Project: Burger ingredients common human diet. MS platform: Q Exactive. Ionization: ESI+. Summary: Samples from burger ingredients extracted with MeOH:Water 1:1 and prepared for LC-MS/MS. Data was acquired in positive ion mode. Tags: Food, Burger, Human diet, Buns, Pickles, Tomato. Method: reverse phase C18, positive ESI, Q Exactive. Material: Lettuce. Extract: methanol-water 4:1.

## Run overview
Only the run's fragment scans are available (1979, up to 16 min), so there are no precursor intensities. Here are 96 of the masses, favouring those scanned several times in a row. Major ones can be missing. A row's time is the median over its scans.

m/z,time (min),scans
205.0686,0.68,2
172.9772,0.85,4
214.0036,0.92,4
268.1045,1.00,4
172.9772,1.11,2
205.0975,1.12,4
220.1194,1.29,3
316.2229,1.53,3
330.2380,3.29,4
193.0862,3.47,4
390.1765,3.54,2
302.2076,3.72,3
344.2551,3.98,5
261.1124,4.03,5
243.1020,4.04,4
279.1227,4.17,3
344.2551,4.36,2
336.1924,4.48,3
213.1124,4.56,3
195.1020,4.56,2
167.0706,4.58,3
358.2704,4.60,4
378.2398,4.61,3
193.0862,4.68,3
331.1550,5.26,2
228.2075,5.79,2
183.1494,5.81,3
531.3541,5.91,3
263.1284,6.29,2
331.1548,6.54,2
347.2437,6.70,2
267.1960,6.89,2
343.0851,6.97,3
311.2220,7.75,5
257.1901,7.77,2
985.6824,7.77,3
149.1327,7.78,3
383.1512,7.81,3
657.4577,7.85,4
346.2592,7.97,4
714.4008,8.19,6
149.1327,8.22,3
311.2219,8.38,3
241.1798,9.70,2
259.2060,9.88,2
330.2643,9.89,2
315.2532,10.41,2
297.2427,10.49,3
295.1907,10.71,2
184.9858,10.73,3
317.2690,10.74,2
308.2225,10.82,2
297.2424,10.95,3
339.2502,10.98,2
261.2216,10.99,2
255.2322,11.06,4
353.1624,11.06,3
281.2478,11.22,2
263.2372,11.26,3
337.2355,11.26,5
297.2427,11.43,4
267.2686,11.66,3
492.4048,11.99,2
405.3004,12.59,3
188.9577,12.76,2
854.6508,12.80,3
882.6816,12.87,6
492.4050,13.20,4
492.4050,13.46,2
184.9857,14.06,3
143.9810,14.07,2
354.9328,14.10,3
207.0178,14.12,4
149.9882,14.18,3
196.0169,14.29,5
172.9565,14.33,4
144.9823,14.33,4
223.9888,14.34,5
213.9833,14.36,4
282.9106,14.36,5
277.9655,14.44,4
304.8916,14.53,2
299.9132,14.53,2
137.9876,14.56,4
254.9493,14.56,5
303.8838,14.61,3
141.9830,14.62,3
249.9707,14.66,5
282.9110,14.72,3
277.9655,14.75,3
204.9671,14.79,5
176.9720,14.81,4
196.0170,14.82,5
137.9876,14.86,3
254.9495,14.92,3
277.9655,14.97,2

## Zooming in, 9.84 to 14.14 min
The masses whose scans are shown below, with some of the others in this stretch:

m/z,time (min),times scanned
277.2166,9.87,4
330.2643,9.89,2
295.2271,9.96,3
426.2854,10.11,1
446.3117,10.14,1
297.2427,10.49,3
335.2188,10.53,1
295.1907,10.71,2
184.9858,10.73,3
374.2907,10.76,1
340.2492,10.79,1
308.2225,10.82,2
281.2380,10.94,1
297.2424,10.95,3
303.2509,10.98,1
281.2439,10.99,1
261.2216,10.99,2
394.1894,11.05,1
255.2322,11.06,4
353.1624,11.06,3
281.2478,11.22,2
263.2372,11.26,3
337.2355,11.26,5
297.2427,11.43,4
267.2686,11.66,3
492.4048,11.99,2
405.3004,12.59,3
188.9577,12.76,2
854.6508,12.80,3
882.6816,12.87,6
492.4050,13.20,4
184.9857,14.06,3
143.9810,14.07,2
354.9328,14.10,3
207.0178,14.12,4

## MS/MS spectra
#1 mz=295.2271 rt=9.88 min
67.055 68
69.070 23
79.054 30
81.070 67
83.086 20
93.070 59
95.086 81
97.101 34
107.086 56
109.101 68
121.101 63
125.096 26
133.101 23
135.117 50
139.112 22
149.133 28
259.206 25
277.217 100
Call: Composition C18H31O3+; not identified further.
Fragment ions:
67.055 C5H7+
69.070 C5H9+
79.054 C6H7+
81.070 C6H9+
83.086 C6H11+
93.070 C7H9+
95.086 C7H11+
97.101 C7H13+
107.086 C8H11+
109.101 C8H13+
121.101 C9H13+
125.096 C8H13O+
133.101 C10H13+
135.117 C10H15+
139.112 C9H15O+
149.133 C11H17+
259.206 C18H27O+ (loss of 2 H2O)
277.217 C18H29O2+ (loss of H2O)

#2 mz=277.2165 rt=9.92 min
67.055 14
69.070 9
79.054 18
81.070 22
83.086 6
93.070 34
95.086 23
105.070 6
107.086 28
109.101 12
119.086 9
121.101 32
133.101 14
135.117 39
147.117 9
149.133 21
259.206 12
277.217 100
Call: Composition C18H29O2+; not identified further.
Fragment ions:
67.055 C5H7+
69.070 C5H9+
79.054 C6H7+
81.070 C6H9+
83.086 C6H11+
93.070 C7H9+
95.086 C7H11+
105.070 C8H9+
107.086 C8H11+
109.101 C8H13+
119.086 C9H11+
121.101 C9H13+
133.101 C10H13+
135.117 C10H15+
147.117 C11H15+
149.133 C11H17+
259.206 C18H27O+ (loss of H2O)
277.217 precursor

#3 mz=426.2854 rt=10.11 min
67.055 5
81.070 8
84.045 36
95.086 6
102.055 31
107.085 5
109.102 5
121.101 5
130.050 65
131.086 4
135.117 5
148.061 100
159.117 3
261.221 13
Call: C23H40NO6+; most likely C23H39NO6 as [M+H]+. No structure assigned. Likely class: Carboxylic acids and derivatives.
Fragment ions:
67.055 C5H7+
81.070 C6H9+
84.045 C4H6NO+
95.086 C7H11+
102.055 C4H8NO2+
107.085 C8H11+
109.102 C8H13+
121.101 C9H13+
130.050 C5H8NO3+
135.117 C10H15+
148.061 C5H10NO4+
261.221 C18H29O+

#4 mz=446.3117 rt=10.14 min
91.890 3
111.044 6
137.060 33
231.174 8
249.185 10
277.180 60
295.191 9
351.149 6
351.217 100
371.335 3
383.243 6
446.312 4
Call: Formula candidates: C23H44NO7+ 0.49. Low-mass fragments fit 111.044 C6H7O2+.

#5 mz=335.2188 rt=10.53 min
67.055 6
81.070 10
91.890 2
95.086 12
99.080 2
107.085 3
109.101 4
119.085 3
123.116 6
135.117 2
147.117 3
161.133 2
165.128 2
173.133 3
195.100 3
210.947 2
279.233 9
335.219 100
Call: Tentative composition C18H32NaO4+. Another ion of the same compound would help confirm this.
Fragment ions:
67.055 C5H7+
81.070 C6H9+
95.086 C7H11+
99.080 C6H11O+
107.085 C8H11+
109.101 C8H13+
119.085 C9H11+
123.116 C9H15+
135.117 C10H15+
147.117 C11H15+
161.133 C12H17+
165.128 C11H17O+
173.133 C13H17+
195.100 C9H16NaO3+
335.219 precursor

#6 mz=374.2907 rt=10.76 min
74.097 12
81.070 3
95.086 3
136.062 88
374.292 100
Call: Tentative composition C20H40NO5+. Another ion of the same compound would help confirm this.

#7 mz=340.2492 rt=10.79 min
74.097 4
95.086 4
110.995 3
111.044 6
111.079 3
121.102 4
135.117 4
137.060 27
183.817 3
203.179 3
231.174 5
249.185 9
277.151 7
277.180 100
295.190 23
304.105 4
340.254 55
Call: Formula candidates: C19H34NO4+ 0.54. Under C19H34NO4+: assigned product ions: 277.180 C17H25O3+, 249.185 C16H25O2+, 231.174 C16H23O+, 137.060 C8H9O2+, 135.117 C10H15+, 111.044 C6H7O2+, 95.086 C7H11+, 74.097 C4H12N+.

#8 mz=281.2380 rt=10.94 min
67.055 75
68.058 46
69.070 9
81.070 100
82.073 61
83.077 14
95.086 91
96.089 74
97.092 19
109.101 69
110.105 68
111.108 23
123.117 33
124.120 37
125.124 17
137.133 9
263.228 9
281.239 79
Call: Low-mass fragments fit 81.070 C6H9+, 69.070 C5H9+, 67.055 C5H7+.

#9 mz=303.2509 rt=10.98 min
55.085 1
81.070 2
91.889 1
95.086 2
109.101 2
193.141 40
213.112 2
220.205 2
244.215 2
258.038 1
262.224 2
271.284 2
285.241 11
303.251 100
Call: Losses from the precursor: H2O to 285.241. Low-mass fragments fit 81.070 C6H9+.

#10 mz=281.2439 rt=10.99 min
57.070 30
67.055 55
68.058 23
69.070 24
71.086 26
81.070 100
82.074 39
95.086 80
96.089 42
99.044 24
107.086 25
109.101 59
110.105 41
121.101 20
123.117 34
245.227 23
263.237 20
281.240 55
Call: Low-mass fragments fit 81.070 C6H9+, 71.086 C5H11+, 69.070 C5H9+, 67.055 C5H7+, 57.070 C4H9+.

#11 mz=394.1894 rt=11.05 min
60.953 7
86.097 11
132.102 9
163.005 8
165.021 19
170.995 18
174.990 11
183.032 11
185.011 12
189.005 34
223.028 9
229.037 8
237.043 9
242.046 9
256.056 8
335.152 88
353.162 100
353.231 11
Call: Low-mass fragments fit 132.102 C6H14NO2+, 86.097 C5H12N+.

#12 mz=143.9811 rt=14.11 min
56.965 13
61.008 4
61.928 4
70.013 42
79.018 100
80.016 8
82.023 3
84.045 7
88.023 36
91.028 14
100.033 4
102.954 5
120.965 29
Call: No confident match or formula.

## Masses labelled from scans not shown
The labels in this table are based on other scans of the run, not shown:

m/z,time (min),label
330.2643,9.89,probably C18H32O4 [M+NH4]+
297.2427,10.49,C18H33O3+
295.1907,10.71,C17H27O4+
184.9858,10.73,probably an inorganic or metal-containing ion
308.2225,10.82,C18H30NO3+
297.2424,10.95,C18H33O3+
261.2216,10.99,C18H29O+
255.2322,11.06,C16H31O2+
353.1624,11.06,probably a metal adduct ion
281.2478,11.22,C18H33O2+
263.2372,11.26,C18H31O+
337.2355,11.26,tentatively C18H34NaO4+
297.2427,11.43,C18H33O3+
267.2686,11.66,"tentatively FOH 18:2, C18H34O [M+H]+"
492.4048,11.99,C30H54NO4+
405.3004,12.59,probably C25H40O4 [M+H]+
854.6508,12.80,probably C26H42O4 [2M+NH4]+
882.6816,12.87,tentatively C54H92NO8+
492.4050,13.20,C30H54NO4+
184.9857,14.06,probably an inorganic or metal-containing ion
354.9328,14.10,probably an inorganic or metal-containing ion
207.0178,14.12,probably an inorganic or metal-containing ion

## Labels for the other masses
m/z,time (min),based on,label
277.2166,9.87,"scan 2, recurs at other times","C18H29O2+ (perhaps background, or a peak's tail)"
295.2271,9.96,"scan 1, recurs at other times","C18H31O3+ (perhaps background, or a peak's tail)"
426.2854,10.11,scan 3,probably C23H39NO6 [M+H]+
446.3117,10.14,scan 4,unknown
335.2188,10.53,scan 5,tentatively C18H32NaO4+
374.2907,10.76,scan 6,tentatively C20H40NO5+
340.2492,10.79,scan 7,unknown
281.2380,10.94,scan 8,unknown
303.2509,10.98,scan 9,unknown
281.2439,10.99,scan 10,unknown
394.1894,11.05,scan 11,unknown
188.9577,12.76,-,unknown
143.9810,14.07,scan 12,unknown